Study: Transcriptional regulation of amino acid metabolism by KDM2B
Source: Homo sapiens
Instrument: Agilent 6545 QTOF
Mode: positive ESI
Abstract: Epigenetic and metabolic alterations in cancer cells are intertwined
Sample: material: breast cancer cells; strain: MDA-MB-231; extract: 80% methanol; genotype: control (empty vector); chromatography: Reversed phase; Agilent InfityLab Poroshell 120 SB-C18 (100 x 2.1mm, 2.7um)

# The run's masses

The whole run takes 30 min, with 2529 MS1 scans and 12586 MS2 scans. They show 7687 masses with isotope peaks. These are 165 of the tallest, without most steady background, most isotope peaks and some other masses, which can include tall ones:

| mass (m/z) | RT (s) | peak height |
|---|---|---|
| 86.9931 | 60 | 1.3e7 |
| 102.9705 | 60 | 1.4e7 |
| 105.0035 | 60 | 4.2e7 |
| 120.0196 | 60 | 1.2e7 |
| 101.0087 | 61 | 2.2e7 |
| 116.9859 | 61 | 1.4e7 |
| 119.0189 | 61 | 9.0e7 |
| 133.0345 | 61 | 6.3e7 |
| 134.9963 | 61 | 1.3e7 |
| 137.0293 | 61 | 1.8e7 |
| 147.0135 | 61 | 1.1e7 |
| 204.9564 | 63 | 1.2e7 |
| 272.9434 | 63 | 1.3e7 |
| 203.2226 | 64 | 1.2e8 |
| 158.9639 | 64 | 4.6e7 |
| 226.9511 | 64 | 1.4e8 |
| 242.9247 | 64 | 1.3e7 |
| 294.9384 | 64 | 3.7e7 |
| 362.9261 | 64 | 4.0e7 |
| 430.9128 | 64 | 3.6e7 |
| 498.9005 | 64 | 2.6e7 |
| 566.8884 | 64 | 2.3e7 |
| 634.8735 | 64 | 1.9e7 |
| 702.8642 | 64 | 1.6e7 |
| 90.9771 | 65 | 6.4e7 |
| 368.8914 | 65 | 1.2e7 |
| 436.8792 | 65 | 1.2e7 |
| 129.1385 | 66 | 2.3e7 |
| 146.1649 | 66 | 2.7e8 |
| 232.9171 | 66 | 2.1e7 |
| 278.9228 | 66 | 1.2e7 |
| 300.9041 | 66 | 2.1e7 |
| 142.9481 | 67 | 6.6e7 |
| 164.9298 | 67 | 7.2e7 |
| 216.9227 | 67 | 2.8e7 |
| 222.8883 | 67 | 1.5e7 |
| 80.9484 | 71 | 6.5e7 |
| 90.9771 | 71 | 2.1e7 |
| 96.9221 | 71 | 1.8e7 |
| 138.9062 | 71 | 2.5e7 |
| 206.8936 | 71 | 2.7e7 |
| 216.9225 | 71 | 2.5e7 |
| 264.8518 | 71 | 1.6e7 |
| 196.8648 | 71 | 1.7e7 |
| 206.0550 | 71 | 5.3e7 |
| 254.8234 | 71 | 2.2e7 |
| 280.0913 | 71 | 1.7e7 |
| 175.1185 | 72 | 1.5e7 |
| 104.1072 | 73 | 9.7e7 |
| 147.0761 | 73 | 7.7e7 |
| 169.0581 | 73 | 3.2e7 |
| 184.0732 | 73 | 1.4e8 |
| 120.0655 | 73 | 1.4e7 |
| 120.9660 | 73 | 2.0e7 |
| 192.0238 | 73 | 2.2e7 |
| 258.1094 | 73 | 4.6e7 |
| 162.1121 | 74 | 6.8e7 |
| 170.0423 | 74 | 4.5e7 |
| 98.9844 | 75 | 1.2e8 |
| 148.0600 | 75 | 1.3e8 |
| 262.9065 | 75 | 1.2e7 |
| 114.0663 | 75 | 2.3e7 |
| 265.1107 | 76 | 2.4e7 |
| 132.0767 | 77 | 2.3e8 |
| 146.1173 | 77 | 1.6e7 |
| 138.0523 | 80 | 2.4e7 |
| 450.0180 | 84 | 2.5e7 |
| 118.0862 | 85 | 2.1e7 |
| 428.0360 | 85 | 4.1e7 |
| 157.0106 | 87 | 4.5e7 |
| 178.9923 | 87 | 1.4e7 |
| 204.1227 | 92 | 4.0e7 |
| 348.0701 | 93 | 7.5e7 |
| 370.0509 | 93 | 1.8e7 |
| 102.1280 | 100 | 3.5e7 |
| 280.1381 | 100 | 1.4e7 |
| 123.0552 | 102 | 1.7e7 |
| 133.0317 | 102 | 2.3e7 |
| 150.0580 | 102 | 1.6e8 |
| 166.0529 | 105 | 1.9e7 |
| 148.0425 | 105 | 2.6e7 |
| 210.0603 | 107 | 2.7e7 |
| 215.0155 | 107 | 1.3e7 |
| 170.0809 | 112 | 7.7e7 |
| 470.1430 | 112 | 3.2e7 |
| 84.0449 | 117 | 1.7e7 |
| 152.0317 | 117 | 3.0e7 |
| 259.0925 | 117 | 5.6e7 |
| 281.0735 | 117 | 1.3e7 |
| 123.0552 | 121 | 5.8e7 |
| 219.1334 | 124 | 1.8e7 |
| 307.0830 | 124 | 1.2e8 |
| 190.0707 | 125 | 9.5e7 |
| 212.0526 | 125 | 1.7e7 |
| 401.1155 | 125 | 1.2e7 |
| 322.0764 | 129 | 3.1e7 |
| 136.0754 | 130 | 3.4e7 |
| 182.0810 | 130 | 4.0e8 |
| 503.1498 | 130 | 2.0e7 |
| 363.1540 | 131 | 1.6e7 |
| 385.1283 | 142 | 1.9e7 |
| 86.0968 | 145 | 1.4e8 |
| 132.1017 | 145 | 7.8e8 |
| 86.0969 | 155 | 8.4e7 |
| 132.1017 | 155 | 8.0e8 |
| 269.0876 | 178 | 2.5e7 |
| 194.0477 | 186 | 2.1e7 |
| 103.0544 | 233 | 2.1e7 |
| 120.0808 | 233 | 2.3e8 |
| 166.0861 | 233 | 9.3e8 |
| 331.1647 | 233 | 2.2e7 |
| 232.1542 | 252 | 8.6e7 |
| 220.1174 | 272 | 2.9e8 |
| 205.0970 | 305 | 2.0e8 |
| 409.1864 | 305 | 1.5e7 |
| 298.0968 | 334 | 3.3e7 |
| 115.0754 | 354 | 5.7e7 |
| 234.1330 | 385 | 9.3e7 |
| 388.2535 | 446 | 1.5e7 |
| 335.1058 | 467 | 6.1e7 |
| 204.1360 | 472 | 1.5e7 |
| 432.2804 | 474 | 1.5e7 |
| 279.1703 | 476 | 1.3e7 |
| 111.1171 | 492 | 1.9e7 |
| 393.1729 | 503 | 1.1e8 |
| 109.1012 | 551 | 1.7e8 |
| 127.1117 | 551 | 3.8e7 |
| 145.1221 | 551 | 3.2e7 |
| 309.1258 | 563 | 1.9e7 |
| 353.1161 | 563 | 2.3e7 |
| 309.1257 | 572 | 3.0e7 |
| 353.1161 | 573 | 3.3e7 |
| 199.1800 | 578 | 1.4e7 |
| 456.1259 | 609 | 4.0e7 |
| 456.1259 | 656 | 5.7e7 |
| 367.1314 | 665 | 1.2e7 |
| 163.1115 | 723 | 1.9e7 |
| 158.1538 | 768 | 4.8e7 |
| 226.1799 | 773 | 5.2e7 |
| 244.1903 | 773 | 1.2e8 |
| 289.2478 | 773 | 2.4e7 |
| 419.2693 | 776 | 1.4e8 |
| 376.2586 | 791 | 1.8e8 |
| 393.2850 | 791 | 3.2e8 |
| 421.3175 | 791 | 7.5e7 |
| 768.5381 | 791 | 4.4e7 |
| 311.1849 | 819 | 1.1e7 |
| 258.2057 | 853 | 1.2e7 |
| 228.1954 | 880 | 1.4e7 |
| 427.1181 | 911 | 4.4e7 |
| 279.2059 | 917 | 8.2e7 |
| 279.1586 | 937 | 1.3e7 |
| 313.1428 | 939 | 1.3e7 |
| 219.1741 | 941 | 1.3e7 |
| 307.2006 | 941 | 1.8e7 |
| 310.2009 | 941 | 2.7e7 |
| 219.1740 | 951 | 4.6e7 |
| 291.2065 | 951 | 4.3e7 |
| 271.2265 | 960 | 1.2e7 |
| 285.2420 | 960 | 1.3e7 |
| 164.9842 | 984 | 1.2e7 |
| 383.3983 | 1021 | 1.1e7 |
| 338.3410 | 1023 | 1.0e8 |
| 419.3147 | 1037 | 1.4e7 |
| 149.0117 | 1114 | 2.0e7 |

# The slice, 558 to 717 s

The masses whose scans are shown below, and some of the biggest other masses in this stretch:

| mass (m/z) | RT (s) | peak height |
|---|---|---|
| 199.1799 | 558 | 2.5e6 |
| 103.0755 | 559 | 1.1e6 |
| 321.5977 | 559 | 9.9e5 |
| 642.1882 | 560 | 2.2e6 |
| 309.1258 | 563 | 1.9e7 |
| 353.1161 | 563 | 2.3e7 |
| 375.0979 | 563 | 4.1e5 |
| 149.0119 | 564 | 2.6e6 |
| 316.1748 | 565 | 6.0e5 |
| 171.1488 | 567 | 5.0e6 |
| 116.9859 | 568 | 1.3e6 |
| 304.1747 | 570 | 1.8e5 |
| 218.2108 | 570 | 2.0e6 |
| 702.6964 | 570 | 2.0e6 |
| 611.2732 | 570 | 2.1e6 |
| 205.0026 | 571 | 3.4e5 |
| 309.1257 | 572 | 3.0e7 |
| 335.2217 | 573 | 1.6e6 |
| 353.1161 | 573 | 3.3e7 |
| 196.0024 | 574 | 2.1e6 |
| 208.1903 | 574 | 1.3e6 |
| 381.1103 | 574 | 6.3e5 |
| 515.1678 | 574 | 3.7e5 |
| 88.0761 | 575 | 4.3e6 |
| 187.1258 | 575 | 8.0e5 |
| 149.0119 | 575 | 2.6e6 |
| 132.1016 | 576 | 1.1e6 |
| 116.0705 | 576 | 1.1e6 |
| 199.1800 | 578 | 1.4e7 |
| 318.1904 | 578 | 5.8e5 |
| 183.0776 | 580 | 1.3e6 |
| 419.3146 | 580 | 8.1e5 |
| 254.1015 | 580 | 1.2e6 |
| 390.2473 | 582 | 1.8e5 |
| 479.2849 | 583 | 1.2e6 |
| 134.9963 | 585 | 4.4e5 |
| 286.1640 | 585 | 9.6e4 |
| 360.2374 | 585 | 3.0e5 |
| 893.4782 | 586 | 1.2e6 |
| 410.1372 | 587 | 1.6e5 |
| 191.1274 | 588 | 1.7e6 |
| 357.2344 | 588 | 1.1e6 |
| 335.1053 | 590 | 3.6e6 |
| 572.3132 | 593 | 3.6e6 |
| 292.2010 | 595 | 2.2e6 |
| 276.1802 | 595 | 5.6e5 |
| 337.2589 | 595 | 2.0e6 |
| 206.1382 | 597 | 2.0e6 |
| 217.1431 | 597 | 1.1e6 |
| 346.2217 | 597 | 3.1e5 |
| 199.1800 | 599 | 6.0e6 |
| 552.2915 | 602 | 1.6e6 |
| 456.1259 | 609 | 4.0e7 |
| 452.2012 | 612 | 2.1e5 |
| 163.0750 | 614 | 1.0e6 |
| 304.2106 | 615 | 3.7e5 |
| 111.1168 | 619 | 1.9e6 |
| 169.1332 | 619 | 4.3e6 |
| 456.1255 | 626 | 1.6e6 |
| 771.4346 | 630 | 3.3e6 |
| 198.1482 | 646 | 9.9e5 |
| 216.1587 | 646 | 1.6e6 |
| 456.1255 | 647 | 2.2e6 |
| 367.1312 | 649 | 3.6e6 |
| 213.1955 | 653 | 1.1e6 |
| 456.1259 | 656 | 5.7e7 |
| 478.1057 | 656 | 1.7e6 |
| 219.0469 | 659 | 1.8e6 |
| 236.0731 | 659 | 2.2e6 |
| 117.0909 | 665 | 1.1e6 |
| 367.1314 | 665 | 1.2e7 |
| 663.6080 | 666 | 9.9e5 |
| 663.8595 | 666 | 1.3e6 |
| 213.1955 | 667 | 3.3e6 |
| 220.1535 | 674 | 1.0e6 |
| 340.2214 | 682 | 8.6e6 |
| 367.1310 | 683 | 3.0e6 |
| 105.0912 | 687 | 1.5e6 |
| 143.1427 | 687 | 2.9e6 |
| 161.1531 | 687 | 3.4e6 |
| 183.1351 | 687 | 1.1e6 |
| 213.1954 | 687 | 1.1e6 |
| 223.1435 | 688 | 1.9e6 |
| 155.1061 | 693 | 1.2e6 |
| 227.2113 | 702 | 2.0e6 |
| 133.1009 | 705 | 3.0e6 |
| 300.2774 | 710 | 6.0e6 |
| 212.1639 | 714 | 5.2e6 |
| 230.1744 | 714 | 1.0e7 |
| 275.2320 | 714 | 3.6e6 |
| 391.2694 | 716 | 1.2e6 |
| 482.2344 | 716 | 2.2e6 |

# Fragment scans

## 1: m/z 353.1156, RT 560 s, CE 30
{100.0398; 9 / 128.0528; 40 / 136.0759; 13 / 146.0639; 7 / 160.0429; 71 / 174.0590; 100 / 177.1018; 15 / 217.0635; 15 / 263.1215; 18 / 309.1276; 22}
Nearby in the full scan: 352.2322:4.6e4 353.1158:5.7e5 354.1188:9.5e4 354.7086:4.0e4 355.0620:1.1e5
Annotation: Tentatively Benzylpenicilloic acid, CC1(C)SC(C(NC(=O)Cc2ccccc2)C(=O)O)NC1C(=O)O (C16H20N2O5S, [M+H]+). Likely class: Carboxylic acids and derivatives.
Chance of each structure for C16H20N2O5S [M+H]+: Benzylpenicilloic acid, CC1(C)SC(C(NC(=O)Cc2ccccc2)C(=O)O)NC1C(=O)O, p=69%; CC1(C)C(C(=O)O)N2C(=O)C(NC(=O)Cc3ccccc3)C2[SH]1O, p=7%; something else, p=24%
Peaks: 100.0398 C4H6NO2+; 128.0528 C6H10NS+; 136.0759 C8H10NO+; 146.0639 C6H12NOS+; 160.0429 C6H10NO2S+; 174.0590 C7H12NO2S+; 177.1018 C10H13N2O+; 263.1215 C14H19N2OS+; 309.1276 C15H21N2O3S+

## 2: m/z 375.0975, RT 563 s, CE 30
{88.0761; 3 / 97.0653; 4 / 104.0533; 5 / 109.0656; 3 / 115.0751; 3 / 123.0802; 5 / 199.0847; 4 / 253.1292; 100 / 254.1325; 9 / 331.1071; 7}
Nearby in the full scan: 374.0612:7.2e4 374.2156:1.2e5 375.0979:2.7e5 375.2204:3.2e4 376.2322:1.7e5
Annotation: Comes out with scan 1, and the two masses fit one molecule, C16H20N2O5S, as [M+H]+ there and [M+Na]+ here. So this ion is probably C16H20N2NaO5S+.

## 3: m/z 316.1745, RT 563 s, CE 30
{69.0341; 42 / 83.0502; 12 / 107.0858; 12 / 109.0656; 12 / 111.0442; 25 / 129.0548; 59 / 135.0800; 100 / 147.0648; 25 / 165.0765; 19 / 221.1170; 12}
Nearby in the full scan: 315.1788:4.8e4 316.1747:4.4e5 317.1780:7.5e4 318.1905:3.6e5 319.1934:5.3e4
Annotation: Ion C15H26NO6+, likely [M+NH4]+ of C15H22O6; structure open.
Peaks: 69.0341 C4H5O+; 83.0502 C5H7O+; 107.0858 C8H11+; 109.0656 C7H9O+; 111.0442 C6H7O2+; 129.0548 C6H9O3+; 135.0800 C9H11O+; 147.0648 C6H11O4+; 165.0765 C6H13O5+; 221.1170 C13H17O3+

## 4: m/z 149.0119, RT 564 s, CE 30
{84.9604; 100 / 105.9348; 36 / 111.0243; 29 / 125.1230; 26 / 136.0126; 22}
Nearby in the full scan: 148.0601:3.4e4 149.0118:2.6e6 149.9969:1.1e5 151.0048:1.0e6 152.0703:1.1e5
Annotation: Reads as inorganic or metal-containing ion. This scan alone may not settle the call.

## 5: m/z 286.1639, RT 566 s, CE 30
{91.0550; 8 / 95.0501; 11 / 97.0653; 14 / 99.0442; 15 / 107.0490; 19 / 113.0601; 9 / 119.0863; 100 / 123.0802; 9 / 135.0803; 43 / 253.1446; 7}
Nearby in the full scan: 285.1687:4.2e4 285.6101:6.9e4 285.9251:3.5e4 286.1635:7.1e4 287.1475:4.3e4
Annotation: Ion formula C14H24NO5+; adduct and structure open.
Peaks: 91.0550 C7H7+; 95.0501 C6H7O+; 97.0653 C6H9O+; 99.0442 C5H7O2+; 107.0490 C7H7O+; 113.0601 C6H9O2+; 119.0863 C9H11+; 123.0802 C8H11O+; 135.0803 C9H11O+

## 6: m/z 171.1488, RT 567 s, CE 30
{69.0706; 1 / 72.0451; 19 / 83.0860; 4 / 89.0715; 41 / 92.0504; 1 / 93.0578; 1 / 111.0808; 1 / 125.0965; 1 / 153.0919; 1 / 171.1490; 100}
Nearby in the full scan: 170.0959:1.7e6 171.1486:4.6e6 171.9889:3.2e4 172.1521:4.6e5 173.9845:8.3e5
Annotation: Tentatively 3-Cyclohexyl-1,1-dimethylurea, CN(C)C(=O)NC1CCCCC1 (C9H18N2O, [M+H]+).
Chance of each structure for C9H18N2O [M+H]+: 3-Cyclohexyl-1,1-dimethylurea, CN(C)C(=O)NC1CCCCC1, p=66%; something else, p=34%
Peaks: 72.0451 C3H6NO+; 83.0860 C6H11+; 89.0715 C3H9N2O+; 171.1490 precursor

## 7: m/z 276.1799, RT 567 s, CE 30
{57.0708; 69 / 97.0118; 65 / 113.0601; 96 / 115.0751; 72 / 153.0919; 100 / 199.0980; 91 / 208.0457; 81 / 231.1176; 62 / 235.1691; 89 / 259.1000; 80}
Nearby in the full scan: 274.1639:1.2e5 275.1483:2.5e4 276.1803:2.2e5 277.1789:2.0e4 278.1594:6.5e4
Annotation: Tentative composition C13H26NO5+. Some main peaks are unassigned, so the spectrum may be mixed.

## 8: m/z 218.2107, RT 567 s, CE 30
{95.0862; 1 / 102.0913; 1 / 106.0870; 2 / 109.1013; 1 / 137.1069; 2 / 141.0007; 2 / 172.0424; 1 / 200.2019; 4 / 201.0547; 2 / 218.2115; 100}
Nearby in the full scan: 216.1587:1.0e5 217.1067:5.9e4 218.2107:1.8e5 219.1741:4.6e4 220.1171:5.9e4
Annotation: Ion formula C12H28NO2+; adduct and structure open.
Peaks: 95.0862 C7H11+; 102.0913 C5H12NO+; 106.0870 C4H12NO2+; 109.1013 C8H13+; 200.2019 C12H26NO+; 218.2115 precursor

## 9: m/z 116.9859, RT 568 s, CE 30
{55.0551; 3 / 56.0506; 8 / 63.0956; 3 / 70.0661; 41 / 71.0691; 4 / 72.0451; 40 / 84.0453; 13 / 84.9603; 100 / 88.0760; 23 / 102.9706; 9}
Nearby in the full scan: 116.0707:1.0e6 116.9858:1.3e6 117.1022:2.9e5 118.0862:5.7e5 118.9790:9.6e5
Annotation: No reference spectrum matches. No formula scored well. Mass differences fit CH4O to 84.9603.

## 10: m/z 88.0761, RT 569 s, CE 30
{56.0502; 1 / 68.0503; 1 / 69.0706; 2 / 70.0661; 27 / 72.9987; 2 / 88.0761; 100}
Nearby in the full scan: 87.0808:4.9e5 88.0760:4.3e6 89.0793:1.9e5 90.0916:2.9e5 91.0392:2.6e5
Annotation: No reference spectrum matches. No formula scored well. Mass differences fit H2O to 70.0661.

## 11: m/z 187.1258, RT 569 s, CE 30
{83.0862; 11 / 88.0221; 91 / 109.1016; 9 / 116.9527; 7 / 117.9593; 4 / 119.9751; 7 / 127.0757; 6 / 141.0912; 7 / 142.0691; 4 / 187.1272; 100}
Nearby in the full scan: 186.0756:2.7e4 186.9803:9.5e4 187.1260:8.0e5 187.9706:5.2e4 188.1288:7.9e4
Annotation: Ion C9H19N2S+, likely [M+H]+ of C9H18N2S; structure open.
Chance of each structure for C9H18N2S [M+H]+: 3-cyclohexyl-1,1-dimethylthiourea, CN(C)C(=S)NC1CCCCC1, p=35%; something else, p=65%
Peaks: 83.0862 C6H11+; 88.0221 C3H6NS+; 109.1016 C8H13+; 142.0691 C7H12NS+; 187.1272 precursor

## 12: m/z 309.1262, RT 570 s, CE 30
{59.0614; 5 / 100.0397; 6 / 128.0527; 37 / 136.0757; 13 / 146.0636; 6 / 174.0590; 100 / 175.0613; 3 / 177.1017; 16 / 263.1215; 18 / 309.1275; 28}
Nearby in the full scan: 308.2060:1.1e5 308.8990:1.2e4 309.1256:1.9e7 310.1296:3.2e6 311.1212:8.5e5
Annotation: Ion formula C15H21N2O3S+; adduct and structure open.
Peaks: 59.0614 C2H7N2+; 100.0397 C4H6NO2+; 128.0527 C6H10NS+; 136.0757 C8H10NO+; 146.0636 C6H12NOS+; 174.0590 C7H12NO2S+; 263.1215 C14H19N2OS+; 309.1275 precursor

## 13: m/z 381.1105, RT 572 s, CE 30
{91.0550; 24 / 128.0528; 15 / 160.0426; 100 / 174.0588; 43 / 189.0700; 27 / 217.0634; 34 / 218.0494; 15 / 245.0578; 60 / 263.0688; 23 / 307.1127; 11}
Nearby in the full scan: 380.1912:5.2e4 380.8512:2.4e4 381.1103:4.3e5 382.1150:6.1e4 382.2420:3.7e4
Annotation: Ion C17H21N2O6S+, likely [M+H]+ of C17H20N2O6S; structure open. Likely class: Carboxylic acids and derivatives.
Chance of each structure for C17H20N2O6S [M+H]+: CC1(C)SC(C(NC(=O)Cc2ccccc2)C(=O)O)N(C=O)C1C(=O)O, p=43%; something else, p=57%
Peaks: 91.0550 C7H7+; 128.0528 C6H10NS+; 160.0426 C6H10NO2S+; 174.0588 C7H12NO2S+; 218.0494 C8H12NO4S+; 307.1127 C15H19N2O3S+

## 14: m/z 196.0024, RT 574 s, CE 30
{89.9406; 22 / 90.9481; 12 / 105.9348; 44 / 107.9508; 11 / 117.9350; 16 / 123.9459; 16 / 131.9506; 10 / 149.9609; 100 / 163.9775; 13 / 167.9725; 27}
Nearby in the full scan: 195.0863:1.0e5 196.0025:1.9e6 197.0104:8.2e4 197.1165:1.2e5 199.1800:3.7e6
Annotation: Reads as inorganic or metal-containing ion.

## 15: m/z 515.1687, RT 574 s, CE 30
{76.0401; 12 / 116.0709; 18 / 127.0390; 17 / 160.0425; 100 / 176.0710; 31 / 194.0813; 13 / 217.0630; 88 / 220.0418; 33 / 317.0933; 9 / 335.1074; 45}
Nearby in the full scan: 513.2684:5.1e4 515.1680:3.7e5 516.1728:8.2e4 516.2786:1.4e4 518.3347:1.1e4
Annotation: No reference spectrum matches. No formula scored well. Mass differences fit C6H12O6 to 335.1074. Fragments with one fitting formula: 127.0390 C6H7O3+, 116.0709 C5H10NO2+, 76.0401 C2H6NO2+.

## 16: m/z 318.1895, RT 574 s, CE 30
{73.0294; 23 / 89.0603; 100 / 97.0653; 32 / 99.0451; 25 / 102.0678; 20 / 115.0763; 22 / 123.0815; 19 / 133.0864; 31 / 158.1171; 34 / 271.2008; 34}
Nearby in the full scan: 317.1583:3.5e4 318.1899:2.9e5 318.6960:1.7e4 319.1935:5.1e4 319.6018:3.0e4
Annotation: Tentative composition C15H28NO6+. This scan alone may not settle the call.
Peaks: 73.0294 C3H5O2+; 89.0603 C4H9O2+; 97.0653 C6H9O+; 99.0451 C5H7O2+; 115.0763 C6H11O2+; 123.0815 C8H11O+; 133.0864 C6H13O3+; 158.1171 C8H16NO2+

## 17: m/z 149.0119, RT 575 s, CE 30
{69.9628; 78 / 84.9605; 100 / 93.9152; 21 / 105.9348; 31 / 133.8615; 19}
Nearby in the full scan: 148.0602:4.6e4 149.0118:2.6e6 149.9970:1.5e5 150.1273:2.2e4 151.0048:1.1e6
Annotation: Reads as inorganic or metal-containing ion.

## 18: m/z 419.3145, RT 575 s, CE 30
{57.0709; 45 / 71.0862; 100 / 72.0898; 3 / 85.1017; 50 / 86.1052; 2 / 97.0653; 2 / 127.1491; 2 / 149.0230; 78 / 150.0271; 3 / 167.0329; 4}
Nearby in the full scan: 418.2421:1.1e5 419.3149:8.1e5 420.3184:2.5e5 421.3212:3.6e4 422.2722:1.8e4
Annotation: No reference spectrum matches. No formula scored well. Fragments with one fitting formula: 85.1017 C6H13+, 71.0862 C5H11+.

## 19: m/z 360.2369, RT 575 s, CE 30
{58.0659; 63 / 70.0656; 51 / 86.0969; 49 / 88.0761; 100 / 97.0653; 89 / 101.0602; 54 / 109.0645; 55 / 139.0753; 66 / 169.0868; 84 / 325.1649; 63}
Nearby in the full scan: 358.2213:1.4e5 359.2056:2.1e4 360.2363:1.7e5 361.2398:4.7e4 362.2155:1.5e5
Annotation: Tentative composition C18H34NO6+.
Chance of each structure for C18H33NO6 [M+H]+: CCCN(CCOOCC)C1CCC2(CC1C(=O)OCC)OCCO2, p=7%; OCC1NC(C(O)CCCC2CCCC3(CCCCO3)O2)C(O)C1O, p=4%; CN(C)CCCOC1(C)C(C2COC(C)(C)O2)OC2OC(C)(C)OC21, p=3%; something else, p=86%
Peaks: 58.0659 C3H8N+; 70.0656 C4H8N+; 86.0969 C5H12N+; 88.0761 C4H10NO+; 97.0653 C6H9O+; 101.0602 C5H9O2+; 109.0645 C7H9O+; 139.0753 C8H11O2+; 169.0868 C9H13O3+

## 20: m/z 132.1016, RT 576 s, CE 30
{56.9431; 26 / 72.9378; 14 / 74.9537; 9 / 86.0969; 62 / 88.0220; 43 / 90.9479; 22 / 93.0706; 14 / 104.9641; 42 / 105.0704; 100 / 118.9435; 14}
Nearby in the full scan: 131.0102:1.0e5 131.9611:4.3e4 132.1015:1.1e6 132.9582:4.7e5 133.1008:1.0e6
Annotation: Ion formula C6H14NO2+; adduct and structure open. Some main peaks are unassigned, so the spectrum may be mixed.

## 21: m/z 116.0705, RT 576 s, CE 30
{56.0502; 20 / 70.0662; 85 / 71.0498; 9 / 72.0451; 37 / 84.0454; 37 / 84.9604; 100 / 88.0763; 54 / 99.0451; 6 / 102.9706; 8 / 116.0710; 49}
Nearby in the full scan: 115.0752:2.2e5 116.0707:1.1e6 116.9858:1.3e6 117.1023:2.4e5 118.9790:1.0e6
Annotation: Ion C5H10NO2+, likely [M+H]+ of C5H9NO2; structure open.
Peaks: 56.0502 C3H6N+; 70.0662 C4H8N+; 71.0498 C4H7O+; 72.0451 C3H6NO+; 84.0454 C4H6NO+; 88.0763 C4H10NO+; 99.0451 C5H7O2+; 116.0710 precursor

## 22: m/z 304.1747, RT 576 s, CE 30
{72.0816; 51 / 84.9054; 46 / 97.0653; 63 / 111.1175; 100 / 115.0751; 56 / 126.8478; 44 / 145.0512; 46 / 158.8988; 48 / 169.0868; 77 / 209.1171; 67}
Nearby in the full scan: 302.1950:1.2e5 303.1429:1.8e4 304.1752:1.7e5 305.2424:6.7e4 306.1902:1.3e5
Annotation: Tentative composition C14H26NO6+.
Peaks: 72.0816 C4H10N+; 97.0653 C6H9O+; 111.1175 C8H15+; 115.0751 C6H11O2+; 169.0868 C9H13O3+; 209.1171 C12H17O3+

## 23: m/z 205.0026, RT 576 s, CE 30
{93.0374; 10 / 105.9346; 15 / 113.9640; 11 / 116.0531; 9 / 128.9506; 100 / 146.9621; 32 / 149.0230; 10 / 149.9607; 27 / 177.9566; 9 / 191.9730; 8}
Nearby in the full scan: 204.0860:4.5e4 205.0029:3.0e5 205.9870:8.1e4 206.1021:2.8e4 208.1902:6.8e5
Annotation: Reads as inorganic or metal-containing ion.

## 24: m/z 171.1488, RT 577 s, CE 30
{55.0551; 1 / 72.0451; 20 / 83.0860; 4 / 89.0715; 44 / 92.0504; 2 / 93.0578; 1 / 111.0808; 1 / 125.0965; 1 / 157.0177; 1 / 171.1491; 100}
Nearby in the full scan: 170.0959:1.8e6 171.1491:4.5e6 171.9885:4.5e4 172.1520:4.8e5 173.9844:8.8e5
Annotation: Tentatively 3-Cyclohexyl-1,1-dimethylurea, CN(C)C(=O)NC1CCCCC1 (C9H18N2O, [M+H]+).
Chance of each structure for C9H18N2O [M+H]+: 3-Cyclohexyl-1,1-dimethylurea, CN(C)C(=O)NC1CCCCC1, p=66%; something else, p=34%
Peaks: 72.0451 C3H6NO+; 83.0860 C6H11+; 89.0715 C3H9N2O+; 171.1491 precursor

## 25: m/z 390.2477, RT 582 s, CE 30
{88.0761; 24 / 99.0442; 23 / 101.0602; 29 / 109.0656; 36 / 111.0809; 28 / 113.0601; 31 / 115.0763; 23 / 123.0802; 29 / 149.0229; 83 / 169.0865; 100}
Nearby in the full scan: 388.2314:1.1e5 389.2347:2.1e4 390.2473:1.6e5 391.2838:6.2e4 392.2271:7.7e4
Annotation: Ion formula C19H36NO7+; adduct and structure open.
Peaks: 99.0442 C5H7O2+; 101.0602 C5H9O2+; 109.0656 C7H9O+; 111.0809 C7H11O+; 113.0601 C6H9O2+; 115.0763 C6H11O2+; 123.0802 C8H11O+; 149.0229 C8H5O3+; 169.0865 C9H13O3+

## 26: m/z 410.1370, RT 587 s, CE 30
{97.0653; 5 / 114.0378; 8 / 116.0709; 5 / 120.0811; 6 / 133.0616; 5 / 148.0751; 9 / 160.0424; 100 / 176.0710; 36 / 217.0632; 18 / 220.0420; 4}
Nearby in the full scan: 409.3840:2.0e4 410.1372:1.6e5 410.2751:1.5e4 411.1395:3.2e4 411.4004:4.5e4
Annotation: Ion C18H24N3O6S+, likely [M+H]+ of C18H23N3O6S; structure open. Likely class: Carboxylic acids and derivatives.
Chance of each structure for C18H23N3O6S [M+H]+: CC1(C)SC(C(NC(=O)Cc2ccccc2)C(=O)NCC(=O)O)NC1C(=O)O (in silico), p=22%; something else, p=78%
Peaks: 97.0653 C6H9O+; 114.0378 C5H8NS+; 116.0709 C5H10NO2+; 120.0811 C8H10N+; 133.0616 C4H9N2O3+; 160.0424 C6H10NO2S+; 176.0710 C10H10NO2+

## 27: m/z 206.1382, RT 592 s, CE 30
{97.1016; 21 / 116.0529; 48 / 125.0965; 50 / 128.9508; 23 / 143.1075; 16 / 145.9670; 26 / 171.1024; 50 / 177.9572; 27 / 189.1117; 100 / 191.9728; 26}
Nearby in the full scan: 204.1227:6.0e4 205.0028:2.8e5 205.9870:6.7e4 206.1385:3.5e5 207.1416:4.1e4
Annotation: Ion C9H20NO4+, likely [M+NH4]+ of C9H16O4; structure open.
Chance of each structure for C9H16O4 [M+NH4]+: Azelaic acid, O=C(O)CCCCCCCC(=O)O, p=15%; something else, p=85%
Peaks: 97.1016 C7H13+; 125.0965 C8H13O+; 143.1075 C8H15O2+; 171.1024 C9H15O3+; 189.1117 C9H17O4+

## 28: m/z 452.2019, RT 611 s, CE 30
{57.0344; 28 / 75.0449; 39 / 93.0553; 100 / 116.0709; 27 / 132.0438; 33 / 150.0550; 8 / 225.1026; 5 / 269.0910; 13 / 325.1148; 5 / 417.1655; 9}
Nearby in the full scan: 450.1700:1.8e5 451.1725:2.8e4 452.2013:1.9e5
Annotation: Ion C21H30N3O8+, likely [M+NH4]+ of C21H26N2O8; structure open. Likely class: Benzene and substituted derivatives.
Chance of each structure for C21H26N2O8 [M+NH4]+: O=C(Nc1ccc(Cc2ccc(NC(=O)OCC(O)CO)cc2)cc1)OCC(O)CO (in silico), p=21%; O=C(Nc1ccc(Cc2ccc(NC(=O)OC(CO)CO)cc2)cc1)OC(CO)CO, p=6%; something else, p=73%
Peaks: 57.0344 C3H5O+; 75.0449 C3H7O2+; 93.0553 C3H9O3+; 116.0709 C5H10NO2+; 132.0438 C8H6NO+; 150.0550 C8H8NO2+; 225.1026 C14H13N2O+; 269.0910 C12H15NO6+•; 417.1655 C21H25N2O7+

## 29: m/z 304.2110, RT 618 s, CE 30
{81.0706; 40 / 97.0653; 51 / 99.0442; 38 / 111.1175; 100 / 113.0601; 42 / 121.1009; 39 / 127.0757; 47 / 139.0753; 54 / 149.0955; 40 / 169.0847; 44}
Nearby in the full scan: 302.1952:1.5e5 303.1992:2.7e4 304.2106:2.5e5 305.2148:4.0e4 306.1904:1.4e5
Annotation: Ion formula C15H30NO5+; adduct and structure open.
Peaks: 81.0706 C6H9+; 97.0653 C6H9O+; 99.0442 C5H7O2+; 111.1175 C8H15+; 113.0601 C6H9O2+; 121.1009 C9H13+; 127.0757 C7H11O2+; 139.0753 C8H11O2+

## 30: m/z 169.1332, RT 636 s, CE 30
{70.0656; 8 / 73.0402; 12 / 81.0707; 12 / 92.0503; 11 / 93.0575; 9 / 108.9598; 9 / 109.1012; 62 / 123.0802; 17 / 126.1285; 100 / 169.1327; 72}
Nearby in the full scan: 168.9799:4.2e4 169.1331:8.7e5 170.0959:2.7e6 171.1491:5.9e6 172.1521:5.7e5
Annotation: Ion C9H17N2O+, likely [M+H]+ of C9H16N2O; structure open.
Peaks: 70.0656 C4H8N+; 73.0402 C2H5N2O+; 81.0707 C6H9+; 92.0503 C6H6N+; 109.1012 C8H13+; 123.0802 C8H11O+; 126.1285 C8H16N+; 169.1327 precursor

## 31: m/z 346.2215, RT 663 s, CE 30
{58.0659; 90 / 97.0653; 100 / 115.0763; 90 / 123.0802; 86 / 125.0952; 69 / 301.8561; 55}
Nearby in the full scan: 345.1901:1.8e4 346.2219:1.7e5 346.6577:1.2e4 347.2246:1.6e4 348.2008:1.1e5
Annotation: Tentative composition C17H32NO6+.
Chance of each structure for C17H28O6 [M+NH4]+: (6-oxo-8-prop-2-enoyloxyoctyl) 6-hydroxyhexanoate, C=CC(=O)OCCC(=O)CCCCCOC(=O)CCCCCO, p=12%; something else, p=88%
Peaks: 58.0659 C3H8N+; 97.0653 C6H9O+; 115.0763 C6H11O2+; 123.0802 C8H11O+

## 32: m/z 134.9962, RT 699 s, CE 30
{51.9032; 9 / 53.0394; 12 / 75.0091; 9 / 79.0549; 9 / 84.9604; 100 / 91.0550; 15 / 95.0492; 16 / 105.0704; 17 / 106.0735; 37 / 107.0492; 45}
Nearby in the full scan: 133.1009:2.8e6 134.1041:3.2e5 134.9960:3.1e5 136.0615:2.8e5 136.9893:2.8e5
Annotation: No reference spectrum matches. No formula scored well.

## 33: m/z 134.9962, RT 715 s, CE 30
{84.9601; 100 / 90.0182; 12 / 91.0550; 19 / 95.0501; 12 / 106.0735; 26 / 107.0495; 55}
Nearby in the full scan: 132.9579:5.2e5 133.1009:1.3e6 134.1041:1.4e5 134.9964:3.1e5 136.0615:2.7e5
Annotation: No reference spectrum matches. No formula scored well.

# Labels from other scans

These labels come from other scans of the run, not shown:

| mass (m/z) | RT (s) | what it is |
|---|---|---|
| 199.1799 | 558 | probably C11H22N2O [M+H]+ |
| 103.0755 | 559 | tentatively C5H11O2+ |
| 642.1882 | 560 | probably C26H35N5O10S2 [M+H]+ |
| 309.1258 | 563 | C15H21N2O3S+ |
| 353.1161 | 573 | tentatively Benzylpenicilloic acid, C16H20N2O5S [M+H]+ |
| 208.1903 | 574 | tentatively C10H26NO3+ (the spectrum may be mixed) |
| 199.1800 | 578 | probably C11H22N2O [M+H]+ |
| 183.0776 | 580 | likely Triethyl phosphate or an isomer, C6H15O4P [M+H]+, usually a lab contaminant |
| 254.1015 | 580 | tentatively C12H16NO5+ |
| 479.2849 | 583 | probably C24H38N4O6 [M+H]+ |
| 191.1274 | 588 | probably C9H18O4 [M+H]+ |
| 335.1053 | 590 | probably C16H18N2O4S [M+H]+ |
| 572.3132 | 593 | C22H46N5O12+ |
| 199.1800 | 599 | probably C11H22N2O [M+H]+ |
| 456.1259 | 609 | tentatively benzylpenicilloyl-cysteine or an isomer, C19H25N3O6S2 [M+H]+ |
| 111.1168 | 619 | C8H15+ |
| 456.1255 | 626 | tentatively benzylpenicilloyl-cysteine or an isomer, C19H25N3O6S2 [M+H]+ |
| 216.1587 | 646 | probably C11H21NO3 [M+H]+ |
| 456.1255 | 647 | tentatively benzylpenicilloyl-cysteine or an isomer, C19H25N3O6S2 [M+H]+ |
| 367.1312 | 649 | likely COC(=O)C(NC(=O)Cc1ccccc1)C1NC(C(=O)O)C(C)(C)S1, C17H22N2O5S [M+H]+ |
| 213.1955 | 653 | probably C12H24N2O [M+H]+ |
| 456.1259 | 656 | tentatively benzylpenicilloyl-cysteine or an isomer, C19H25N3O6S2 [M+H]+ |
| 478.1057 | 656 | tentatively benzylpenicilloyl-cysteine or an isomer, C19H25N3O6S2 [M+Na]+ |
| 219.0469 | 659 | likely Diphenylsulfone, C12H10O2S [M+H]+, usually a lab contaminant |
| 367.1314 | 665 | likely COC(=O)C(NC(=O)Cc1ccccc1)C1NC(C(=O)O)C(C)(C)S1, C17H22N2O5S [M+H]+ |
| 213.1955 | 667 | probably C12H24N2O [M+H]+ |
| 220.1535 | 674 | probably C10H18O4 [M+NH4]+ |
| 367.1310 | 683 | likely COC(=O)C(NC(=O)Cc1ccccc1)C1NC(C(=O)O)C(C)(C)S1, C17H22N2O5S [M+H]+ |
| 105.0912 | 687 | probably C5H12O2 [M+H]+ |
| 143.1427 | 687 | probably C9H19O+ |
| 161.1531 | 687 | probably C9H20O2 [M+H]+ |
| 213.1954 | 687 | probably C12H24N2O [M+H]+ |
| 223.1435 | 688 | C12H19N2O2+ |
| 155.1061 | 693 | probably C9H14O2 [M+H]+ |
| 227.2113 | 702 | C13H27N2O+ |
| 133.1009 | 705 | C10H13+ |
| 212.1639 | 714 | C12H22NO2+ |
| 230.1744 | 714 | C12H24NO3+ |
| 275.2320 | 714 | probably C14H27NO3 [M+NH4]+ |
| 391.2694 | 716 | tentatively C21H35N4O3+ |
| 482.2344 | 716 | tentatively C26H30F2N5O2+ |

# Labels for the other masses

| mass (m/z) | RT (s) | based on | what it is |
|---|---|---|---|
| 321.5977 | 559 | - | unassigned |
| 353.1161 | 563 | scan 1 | tentatively Benzylpenicilloic acid, C16H20N2O5S [M+H]+ |
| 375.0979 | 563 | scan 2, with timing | probably [M+Na]+ of the molecule that gives 353.1161 (tentatively Benzylpenicilloic acid) |
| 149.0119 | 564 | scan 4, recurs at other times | probably an inorganic or metal-containing ion (perhaps background, or a peak's tail) |
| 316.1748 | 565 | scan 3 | probably C15H22O6 [M+NH4]+ |
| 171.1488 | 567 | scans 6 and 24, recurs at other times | tentatively 3-Cyclohexyl-1,1-dimethylurea, C9H18N2O [M+H]+ (perhaps background, or a peak's tail) |
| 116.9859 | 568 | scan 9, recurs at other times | unassigned (perhaps background, or a peak's tail) |
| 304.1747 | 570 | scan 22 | tentatively C14H26NO6+ |
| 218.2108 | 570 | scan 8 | C12H28NO2+ |
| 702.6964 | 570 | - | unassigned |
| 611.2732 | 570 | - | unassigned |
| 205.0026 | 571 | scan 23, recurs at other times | probably an inorganic or metal-containing ion (perhaps background, or a peak's tail) |
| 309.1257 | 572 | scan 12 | C15H21N2O3S+ |
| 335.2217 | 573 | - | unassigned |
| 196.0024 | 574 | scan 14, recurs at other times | probably an inorganic or metal-containing ion (perhaps background, or a peak's tail) |
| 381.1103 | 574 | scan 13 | probably C17H20N2O6S [M+H]+ |
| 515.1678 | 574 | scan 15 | unassigned |
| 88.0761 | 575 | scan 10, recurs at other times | unassigned (perhaps background, or a peak's tail) |
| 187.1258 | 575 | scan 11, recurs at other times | probably C9H18N2S [M+H]+ (perhaps background, or a peak's tail) |
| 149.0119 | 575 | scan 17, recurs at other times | probably an inorganic or metal-containing ion (perhaps background, or a peak's tail) |
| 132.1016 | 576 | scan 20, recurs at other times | probably C6H14NO2+ (the spectrum may be mixed) (perhaps background, or a peak's tail) |
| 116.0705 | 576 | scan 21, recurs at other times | probably C5H9NO2 [M+H]+ (perhaps background, or a peak's tail) |
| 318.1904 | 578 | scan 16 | tentatively C15H28NO6+ |
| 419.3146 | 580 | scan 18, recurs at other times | unassigned (perhaps background, or a peak's tail) |
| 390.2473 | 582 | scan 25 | C19H36NO7+ |
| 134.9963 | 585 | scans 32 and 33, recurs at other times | unassigned (perhaps background, or a peak's tail) |
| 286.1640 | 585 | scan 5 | C14H24NO5+ |
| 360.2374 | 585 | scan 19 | tentatively C18H34NO6+ |
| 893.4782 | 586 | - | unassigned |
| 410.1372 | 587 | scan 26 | probably C18H23N3O6S [M+H]+ |
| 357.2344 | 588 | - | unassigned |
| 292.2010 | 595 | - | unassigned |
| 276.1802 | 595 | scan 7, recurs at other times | tentatively C13H26NO5+ (the spectrum may be mixed) (perhaps background, or a peak's tail) |
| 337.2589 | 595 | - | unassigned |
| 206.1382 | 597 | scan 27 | probably C9H16O4 [M+NH4]+ |
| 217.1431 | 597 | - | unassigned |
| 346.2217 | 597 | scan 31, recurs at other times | tentatively C17H32NO6+ (perhaps background, or a peak's tail) |
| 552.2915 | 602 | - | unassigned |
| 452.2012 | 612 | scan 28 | probably C21H26N2O8 [M+NH4]+ |
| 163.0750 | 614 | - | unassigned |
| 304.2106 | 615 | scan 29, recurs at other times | C15H30NO5+ (perhaps background, or a peak's tail) |
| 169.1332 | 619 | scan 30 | probably C9H16N2O [M+H]+ |
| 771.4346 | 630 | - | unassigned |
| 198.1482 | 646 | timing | probably [M+H-H2O]+ of the molecule that gives 216.1587 (C11H21NO3) |
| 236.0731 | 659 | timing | probably [M+NH4]+ of the molecule that gives 219.0469 (likely Diphenylsulfone), usually a lab contaminant |
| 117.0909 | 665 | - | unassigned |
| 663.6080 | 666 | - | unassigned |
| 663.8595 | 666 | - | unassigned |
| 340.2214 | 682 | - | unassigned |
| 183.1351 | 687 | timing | probably [M+Na]+ of the molecule that gives 161.1531 (C9H20O2) |
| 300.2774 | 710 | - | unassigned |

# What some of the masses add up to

- At 563 s, 2 masses probably come from one molecule, tentatively Benzylpenicilloic acid (C16H20N2O5S): 353.1161 [M+H]+ and 375.0979 [M+Na]+.
- At 646 s, 2 masses probably come from one molecule, C11H21NO3: 216.1587 [M+H]+ and 198.1482 [M+H-H2O]+.
- At 659 s, 2 masses probably come from one molecule, likely Diphenylsulfone (C12H10O2S), usually a lab contaminant: 219.0469 [M+H]+ and 236.0731 [M+NH4]+.
- At 687 s, 2 masses probably come from one molecule, C9H20O2: 161.1531 [M+H]+ and 183.1351 [M+Na]+.